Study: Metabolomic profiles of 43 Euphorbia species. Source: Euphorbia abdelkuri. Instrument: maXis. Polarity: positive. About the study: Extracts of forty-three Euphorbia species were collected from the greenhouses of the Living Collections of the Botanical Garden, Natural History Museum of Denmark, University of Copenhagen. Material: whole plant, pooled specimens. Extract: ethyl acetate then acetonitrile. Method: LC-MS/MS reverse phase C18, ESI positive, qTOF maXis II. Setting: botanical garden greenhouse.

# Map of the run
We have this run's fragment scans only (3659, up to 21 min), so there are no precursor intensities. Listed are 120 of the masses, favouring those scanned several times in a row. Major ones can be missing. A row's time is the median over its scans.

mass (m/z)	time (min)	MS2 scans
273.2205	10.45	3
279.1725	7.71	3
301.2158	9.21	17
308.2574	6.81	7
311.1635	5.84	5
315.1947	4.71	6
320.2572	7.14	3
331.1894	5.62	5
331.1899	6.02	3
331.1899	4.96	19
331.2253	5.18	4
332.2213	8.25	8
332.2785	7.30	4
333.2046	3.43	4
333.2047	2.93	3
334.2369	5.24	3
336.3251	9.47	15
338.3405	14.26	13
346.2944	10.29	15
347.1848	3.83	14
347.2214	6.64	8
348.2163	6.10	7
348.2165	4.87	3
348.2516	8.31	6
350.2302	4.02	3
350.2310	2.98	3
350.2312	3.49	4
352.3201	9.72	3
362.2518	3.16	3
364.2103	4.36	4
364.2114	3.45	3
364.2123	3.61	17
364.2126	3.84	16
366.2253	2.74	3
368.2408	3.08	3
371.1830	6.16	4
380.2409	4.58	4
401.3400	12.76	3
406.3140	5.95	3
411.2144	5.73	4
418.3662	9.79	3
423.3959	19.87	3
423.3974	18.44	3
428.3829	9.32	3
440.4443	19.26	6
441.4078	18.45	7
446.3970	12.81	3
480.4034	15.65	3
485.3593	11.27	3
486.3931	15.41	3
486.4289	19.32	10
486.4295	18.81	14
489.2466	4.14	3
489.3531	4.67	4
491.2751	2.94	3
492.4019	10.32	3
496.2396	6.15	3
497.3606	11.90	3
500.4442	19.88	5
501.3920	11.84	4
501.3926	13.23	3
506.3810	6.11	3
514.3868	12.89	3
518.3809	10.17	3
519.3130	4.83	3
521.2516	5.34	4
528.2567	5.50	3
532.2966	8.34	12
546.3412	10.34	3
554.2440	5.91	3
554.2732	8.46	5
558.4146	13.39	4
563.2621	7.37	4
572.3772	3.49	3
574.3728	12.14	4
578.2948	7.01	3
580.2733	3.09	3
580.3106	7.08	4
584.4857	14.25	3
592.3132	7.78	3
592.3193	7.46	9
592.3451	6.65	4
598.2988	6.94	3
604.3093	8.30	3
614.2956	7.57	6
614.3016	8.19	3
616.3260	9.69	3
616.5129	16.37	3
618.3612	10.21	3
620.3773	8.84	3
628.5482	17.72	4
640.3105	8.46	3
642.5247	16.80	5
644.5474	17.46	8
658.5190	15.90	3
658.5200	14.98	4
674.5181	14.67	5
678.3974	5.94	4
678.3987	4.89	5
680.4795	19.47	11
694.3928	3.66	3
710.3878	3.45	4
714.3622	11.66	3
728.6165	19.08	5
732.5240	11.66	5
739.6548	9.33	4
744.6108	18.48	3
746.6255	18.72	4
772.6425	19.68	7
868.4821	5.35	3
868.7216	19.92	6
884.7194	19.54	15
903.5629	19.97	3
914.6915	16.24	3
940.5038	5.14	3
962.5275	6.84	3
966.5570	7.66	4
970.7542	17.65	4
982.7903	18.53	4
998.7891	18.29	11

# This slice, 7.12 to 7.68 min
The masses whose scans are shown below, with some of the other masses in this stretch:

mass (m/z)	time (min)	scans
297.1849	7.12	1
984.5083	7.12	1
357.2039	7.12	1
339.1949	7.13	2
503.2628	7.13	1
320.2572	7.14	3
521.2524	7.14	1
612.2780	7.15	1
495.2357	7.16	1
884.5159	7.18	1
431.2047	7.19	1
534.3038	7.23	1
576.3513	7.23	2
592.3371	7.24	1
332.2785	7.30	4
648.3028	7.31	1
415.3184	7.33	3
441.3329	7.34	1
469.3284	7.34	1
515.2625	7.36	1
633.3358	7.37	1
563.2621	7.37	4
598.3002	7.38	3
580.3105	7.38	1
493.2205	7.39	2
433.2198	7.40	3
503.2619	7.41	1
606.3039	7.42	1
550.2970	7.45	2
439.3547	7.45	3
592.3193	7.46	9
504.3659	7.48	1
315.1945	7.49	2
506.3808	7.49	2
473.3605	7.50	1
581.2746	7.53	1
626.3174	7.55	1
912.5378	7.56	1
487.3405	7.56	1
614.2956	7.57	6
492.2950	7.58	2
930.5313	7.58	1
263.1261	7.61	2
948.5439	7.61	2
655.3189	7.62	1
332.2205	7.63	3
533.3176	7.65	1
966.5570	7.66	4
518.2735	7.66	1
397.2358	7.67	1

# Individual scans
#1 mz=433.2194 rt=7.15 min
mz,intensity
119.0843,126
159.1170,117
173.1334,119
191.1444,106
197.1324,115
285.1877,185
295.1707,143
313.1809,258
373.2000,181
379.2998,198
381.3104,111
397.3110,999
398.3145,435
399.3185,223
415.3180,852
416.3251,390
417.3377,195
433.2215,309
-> Tentative composition C24H33O7+. Some main peaks are unassigned, so the spectrum may be mixed.

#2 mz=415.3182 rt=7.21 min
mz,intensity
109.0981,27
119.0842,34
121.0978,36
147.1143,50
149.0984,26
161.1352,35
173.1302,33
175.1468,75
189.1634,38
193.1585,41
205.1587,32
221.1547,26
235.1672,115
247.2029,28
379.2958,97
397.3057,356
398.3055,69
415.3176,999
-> Ion formula C27H43O3+; adduct and structure open. A better scan would help confirm this.
Assigned peaks:
  m/z 119.0842 C9H11+
  m/z 175.1468 C13H19+
  m/z 189.1634 C14H21+
  m/z 235.1672 C15H23O2+
  m/z 247.2029 C17H27O+
  m/z 379.2958 C27H39O+
  m/z 397.3057 C27H41O2+
  m/z 415.3176 C27H43O3+ (precursor)

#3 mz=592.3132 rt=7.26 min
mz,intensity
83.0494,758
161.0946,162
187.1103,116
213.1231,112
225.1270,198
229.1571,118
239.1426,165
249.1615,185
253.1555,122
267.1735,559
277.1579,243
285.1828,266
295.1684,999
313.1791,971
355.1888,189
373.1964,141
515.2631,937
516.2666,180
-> Low-mass fragments fit 83.0494 C5H7O+. Candidate ion formulas, none certain: C28H52NO8P2+, score 0.19. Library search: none.

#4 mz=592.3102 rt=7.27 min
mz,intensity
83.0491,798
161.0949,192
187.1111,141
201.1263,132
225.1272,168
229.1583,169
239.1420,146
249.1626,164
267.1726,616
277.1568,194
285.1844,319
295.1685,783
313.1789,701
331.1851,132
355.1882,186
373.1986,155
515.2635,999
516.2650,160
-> Likely formula C31H42O10 ([M+NH4]+, ion C31H46NO10+).
Assigned peaks:
  m/z 83.0491 C5H7O+
  m/z 161.0949 C11H13O+
  m/z 187.1111 C13H15O+
  m/z 201.1263 C14H17O+
  m/z 239.1420 C17H19O+
  m/z 249.1626 C19H21+
  m/z 267.1726 C19H23O+
  m/z 277.1568 C20H21O+
  m/z 295.1685 C20H23O2+
  m/z 313.1789 C20H25O3+
  m/z 355.1882 C22H27O4+
  m/z 373.1986 C22H29O5+

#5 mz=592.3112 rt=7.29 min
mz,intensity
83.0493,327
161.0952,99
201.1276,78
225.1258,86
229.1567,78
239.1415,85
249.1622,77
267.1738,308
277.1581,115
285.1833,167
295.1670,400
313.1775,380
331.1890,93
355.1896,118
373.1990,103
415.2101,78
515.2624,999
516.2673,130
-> Likely formula C31H42O10 ([M+NH4]+, ion C31H46NO10+).
Assigned peaks:
  m/z 83.0493 C5H7O+
  m/z 161.0952 C11H13O+
  m/z 225.1258 C16H17O+
  m/z 229.1567 C16H21O+
  m/z 239.1415 C17H19O+
  m/z 249.1622 C19H21+
  m/z 267.1738 C19H23O+
  m/z 277.1581 C20H21O+
  m/z 285.1833 C19H25O2+
  m/z 295.1670 C20H23O2+
  m/z 313.1775 C20H25O3+
  m/z 331.1890 C20H27O4+
  m/z 355.1896 C22H27O4+
  m/z 373.1990 C22H29O5+
  m/z 415.2101 C24H31O6+
  m/z 515.2624 C29H39O8+

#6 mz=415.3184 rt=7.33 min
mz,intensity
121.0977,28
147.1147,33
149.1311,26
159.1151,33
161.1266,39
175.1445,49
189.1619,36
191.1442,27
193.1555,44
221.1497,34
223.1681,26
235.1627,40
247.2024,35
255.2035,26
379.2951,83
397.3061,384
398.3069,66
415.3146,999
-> Losses from the precursor: H2O to 397.3061. Candidate ion formulas, none certain: C27H43O3+, score 0.93. Assuming C27H43O3+: assigned ions: 397.3061 C27H41O2+, 223.1681 C14H23O2+, 189.1619 C14H21+, 159.1151 C12H15+. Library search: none.

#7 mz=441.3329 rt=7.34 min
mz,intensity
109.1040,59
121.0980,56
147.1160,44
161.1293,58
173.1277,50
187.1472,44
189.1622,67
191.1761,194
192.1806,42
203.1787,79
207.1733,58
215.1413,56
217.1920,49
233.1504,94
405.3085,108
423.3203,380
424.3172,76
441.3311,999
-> Tentative composition C29H45O3+. This spectrum alone may not be enough to confirm it.

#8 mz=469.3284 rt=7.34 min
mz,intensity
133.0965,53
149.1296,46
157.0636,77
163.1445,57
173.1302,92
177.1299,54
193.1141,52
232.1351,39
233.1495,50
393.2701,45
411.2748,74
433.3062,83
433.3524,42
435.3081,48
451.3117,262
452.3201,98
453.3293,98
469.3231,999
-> Losses from the precursor: HCl to 433.3524, 2 H2O to 433.3062. Low-mass fragments fit 133.0965 C5H13N2O2+. Formula: undetermined. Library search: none.

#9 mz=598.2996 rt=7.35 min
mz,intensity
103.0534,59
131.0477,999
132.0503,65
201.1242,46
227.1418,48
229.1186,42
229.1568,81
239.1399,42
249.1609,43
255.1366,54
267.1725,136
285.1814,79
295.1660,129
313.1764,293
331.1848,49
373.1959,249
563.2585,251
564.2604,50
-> Likely formula C33H40O9 ([M+NH4]+, ion C33H44NO9+).
Assigned peaks:
  m/z 103.0534 C8H7+
  m/z 131.0477 C9H7O+
  m/z 227.1418 C16H19O+
  m/z 229.1568 C16H21O+
  m/z 249.1609 C19H21+
  m/z 255.1366 C17H19O2+
  m/z 267.1725 C19H23O+
  m/z 295.1660 C20H23O2+
  m/z 313.1764 C20H25O3+
  m/z 563.2585 C33H39O8+

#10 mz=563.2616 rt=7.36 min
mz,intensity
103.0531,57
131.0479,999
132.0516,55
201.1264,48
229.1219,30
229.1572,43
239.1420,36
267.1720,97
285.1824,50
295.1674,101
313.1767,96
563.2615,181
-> Comes out with scan 9, and together they fit one molecule, C33H40O9, as [M+NH4]+ there and [M+H-H2O]+ here. That would make the ion C33H39O8+.
Assigned peaks:
  m/z 103.0531 C8H7+
  m/z 131.0479 C9H7O+
  m/z 201.1264 C14H17O+
  m/z 229.1572 C16H21O+
  m/z 267.1720 C19H23O+
  m/z 285.1824 C19H25O2+
  m/z 295.1674 C20H23O2+
  m/z 313.1767 C20H25O3+
  m/z 563.2615 C33H39O8+ (precursor)

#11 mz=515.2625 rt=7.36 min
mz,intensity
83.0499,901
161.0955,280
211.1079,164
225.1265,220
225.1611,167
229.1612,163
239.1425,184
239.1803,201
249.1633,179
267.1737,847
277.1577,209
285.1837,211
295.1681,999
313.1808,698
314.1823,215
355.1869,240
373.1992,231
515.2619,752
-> Tentative composition C29H39O8+.

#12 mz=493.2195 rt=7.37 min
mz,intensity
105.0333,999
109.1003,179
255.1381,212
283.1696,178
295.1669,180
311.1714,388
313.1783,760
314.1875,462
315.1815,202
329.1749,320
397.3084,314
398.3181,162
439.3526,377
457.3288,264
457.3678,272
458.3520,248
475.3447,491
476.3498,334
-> Tentative composition C29H33O7+.

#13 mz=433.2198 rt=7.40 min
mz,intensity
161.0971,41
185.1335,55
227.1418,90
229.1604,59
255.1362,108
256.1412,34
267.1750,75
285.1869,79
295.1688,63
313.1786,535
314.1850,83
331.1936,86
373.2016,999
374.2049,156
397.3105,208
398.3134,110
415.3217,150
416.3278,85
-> Ion formula C24H33O7+; adduct and structure open. Possibly formed in the source.

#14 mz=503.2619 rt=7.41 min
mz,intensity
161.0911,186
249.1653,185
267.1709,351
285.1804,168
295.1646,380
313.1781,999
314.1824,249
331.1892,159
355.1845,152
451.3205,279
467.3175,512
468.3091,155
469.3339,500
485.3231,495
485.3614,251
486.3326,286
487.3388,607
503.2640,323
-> Tentative composition C28H39O8+. Some main peaks are unassigned, so the spectrum may be mixed.

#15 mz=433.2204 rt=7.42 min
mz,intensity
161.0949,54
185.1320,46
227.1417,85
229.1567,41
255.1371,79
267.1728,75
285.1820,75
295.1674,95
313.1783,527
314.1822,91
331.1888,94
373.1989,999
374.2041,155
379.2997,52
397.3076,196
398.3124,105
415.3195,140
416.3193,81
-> Ion formula C24H33O7+; adduct and structure open. Possibly formed in the source.
Assigned peaks:
  m/z 161.0949 C11H13O+
  m/z 185.1320 C14H17+
  m/z 227.1417 C16H19O+
  m/z 229.1567 C16H21O+
  m/z 255.1371 C17H19O2+
  m/z 267.1728 C19H23O+
  m/z 285.1820 C19H25O2+
  m/z 295.1674 C20H23O2+
  m/z 313.1783 C20H25O3+
  m/z 331.1888 C20H27O4+
  m/z 373.1989 C22H29O5+

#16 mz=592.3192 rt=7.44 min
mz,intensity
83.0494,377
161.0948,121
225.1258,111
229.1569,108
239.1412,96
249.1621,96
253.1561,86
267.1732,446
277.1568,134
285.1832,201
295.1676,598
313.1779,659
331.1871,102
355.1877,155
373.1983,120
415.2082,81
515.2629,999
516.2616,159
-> Candidate ion formulas, none certain: C30H46N3O9+, score 0.15. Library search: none.

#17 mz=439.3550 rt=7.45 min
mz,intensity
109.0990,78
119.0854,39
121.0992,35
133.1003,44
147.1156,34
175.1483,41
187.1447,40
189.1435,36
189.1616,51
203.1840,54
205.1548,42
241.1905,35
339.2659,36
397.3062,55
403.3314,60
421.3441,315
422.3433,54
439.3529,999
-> Ion formula C30H47O2+; adduct and structure open.
Assigned peaks:
  m/z 119.0854 C9H11+
  m/z 133.1003 C10H13+
  m/z 147.1156 C11H15+
  m/z 189.1616 C14H21+
  m/z 339.2659 C24H35O+
  m/z 397.3062 C27H41O2+
  m/z 403.3314 C30H43+
  m/z 421.3441 C30H45O+
  m/z 439.3529 C30H47O2+ (precursor)
Chance of each structure for C30H46O2 [M+H]+:
  CC(C)C1CCC2(C)CCC3(C)C(=CCC4C5(C)CCC(=O)C(C)(C=O)C5CCC43C)C12 (0.11)
  not listed (0.89)

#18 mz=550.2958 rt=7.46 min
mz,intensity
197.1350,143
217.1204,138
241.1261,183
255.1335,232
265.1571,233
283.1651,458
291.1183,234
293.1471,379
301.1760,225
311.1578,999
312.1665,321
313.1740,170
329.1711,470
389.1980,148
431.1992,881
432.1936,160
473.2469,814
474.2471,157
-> Formula: undetermined. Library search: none.

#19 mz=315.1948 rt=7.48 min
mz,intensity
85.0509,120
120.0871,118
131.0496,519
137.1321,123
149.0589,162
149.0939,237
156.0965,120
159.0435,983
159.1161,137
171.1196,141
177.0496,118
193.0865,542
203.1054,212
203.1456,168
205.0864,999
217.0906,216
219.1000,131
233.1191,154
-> Low-mass fragments fit 159.1161 C12H15+, 137.1321 C10H17+. Formula: undetermined. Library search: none.

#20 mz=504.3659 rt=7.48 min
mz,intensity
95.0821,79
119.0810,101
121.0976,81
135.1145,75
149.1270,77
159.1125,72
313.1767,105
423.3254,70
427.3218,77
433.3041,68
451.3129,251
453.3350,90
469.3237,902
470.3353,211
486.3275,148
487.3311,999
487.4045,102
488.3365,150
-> Low-mass fragments fit 119.0810 C4H11N2O2+. Formula: undetermined. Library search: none.

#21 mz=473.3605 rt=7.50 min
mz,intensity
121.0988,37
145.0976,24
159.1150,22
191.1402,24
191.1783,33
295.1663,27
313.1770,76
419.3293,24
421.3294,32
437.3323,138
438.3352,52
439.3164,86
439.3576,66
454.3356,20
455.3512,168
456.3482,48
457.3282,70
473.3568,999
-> Ion formula C30H49O4+; adduct and structure open.

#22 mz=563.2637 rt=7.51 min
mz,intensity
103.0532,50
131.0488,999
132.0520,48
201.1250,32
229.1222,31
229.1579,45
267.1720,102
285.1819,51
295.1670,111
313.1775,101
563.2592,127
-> Comes out with scan 9, and together they fit one molecule, C33H40O9, as [M+NH4]+ there and [M+H-H2O]+ here. So this ion is probably C33H39O8+.
Assigned peaks:
  m/z 103.0532 C8H7+
  m/z 131.0488 C9H7O+
  m/z 229.1579 C16H21O+
  m/z 267.1720 C19H23O+
  m/z 285.1819 C19H25O2+
  m/z 295.1670 C20H23O2+
  m/z 313.1775 C20H25O3+
  m/z 563.2592 C33H39O8+ (precursor)

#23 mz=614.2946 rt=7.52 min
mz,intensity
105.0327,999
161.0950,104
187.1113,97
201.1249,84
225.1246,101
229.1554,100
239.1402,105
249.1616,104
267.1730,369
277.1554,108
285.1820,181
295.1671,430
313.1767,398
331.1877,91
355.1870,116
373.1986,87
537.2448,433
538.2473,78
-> Likely formula C33H40O10 ([M+NH4]+, ion C33H44NO10+).
Assigned peaks:
  m/z 105.0327 C7H5O+
  m/z 161.0950 C11H13O+
  m/z 187.1113 C13H15O+
  m/z 249.1616 C19H21+
  m/z 267.1730 C19H23O+
  m/z 285.1820 C19H25O2+
  m/z 295.1671 C20H23O2+
  m/z 313.1767 C20H25O3+
  m/z 331.1877 C20H27O4+
  m/z 355.1870 C22H27O4+
  m/z 373.1986 C22H29O5+
  m/z 537.2448 C31H37O8+

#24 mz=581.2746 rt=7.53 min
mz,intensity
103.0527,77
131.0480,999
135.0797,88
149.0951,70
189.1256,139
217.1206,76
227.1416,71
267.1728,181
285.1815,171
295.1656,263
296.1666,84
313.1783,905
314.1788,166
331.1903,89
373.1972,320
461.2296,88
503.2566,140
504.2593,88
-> Tentative composition C33H41O9+. This ion alone may not settle the call.
Assigned peaks:
  m/z 103.0527 C8H7+
  m/z 131.0480 C9H7O+
  m/z 135.0797 C9H11O+
  m/z 149.0951 C10H13O+
  m/z 189.1256 C13H17O+
  m/z 217.1206 C14H17O2+
  m/z 227.1416 C16H19O+
  m/z 267.1728 C19H23O+
  m/z 313.1783 C20H25O3+
  m/z 373.1972 C22H29O5+
  m/z 461.2296 C29H33O5+

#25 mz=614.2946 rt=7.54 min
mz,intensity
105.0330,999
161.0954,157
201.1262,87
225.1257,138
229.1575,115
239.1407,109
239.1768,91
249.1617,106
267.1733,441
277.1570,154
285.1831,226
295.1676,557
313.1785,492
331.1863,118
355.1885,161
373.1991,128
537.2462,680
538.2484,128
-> Likely formula C33H40O10 ([M+NH4]+, ion C33H44NO10+).
Assigned peaks:
  m/z 105.0330 C7H5O+
  m/z 161.0954 C11H13O+
  m/z 201.1262 C14H17O+
  m/z 225.1257 C16H17O+
  m/z 229.1575 C16H21O+
  m/z 239.1407 C17H19O+
  m/z 239.1768 C18H23+
  m/z 249.1617 C19H21+
  m/z 267.1733 C19H23O+
  m/z 277.1570 C20H21O+
  m/z 285.1831 C19H25O2+
  m/z 295.1676 C20H23O2+
  m/z 313.1785 C20H25O3+
  m/z 355.1885 C22H27O4+
  m/z 373.1991 C22H29O5+
  m/z 537.2462 C31H37O8+

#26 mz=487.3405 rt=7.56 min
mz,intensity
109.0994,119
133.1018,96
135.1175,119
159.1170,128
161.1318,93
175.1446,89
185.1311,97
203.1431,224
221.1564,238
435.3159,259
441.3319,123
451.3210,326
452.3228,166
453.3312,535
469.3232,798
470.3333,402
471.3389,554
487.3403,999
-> Ion formula C30H47O5+; adduct and structure open. A better scan would help confirm this.

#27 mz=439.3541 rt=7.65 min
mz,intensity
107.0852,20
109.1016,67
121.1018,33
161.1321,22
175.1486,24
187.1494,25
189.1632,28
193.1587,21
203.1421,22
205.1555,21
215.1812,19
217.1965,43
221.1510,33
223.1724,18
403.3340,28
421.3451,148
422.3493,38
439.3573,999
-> Losses from the precursor: 2 H2O to 403.3340. Low-mass fragments fit 161.1321 C12H17+, 107.0852 C8H11+. Formula: undetermined. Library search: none.

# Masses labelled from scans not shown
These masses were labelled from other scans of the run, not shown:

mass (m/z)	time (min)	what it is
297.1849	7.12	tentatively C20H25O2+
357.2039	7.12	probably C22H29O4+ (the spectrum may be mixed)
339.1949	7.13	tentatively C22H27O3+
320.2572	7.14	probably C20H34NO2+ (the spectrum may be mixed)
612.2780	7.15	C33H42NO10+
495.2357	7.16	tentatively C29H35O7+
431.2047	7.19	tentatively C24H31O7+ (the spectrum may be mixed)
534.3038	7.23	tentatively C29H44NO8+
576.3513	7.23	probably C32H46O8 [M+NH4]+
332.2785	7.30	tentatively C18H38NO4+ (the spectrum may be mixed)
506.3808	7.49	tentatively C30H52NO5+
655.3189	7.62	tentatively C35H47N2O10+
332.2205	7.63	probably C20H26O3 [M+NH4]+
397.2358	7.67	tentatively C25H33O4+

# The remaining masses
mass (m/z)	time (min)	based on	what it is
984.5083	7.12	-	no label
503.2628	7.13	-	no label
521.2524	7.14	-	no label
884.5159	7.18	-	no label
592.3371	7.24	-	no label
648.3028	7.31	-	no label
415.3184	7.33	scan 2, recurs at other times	probably C27H43O3+ (perhaps background, or a peak's tail)
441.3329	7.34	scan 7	tentatively C29H45O3+
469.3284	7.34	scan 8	no label
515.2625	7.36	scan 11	tentatively C29H39O8+
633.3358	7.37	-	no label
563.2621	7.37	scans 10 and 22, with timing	probably [M+H-H2O]+ of the molecule that gives 598.3002 (C33H40O9)
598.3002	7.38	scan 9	probably C33H40O9 [M+NH4]+
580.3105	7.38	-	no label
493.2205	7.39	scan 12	tentatively C29H33O7+
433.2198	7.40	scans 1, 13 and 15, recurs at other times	tentatively C24H33O7+ (the spectrum may be mixed) (perhaps background, or a peak's tail)
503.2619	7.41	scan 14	tentatively C28H39O8+ (the spectrum may be mixed)
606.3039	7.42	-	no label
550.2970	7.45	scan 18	no label
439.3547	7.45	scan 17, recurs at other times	C30H47O2+ (perhaps background, or a peak's tail)
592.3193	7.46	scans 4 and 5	probably C31H42O10 [M+NH4]+
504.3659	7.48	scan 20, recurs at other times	no label (perhaps background, or a peak's tail)
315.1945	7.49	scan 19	no label
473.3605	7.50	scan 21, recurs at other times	probably C30H49O4+ (perhaps background, or a peak's tail)
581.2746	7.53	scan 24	tentatively C33H41O9+
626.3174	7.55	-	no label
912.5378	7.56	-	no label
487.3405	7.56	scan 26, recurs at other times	probably C30H47O5+ (perhaps background, or a peak's tail)
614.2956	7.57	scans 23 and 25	probably C33H40O10 [M+NH4]+
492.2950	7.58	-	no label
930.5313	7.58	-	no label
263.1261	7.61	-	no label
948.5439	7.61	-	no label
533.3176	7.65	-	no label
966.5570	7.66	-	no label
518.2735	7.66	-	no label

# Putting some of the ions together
- At 7.38 min, 2 masses probably come from one molecule, C33H40O9: 598.3002 [M+NH4]+ and 563.2621 [M+H-H2O]+.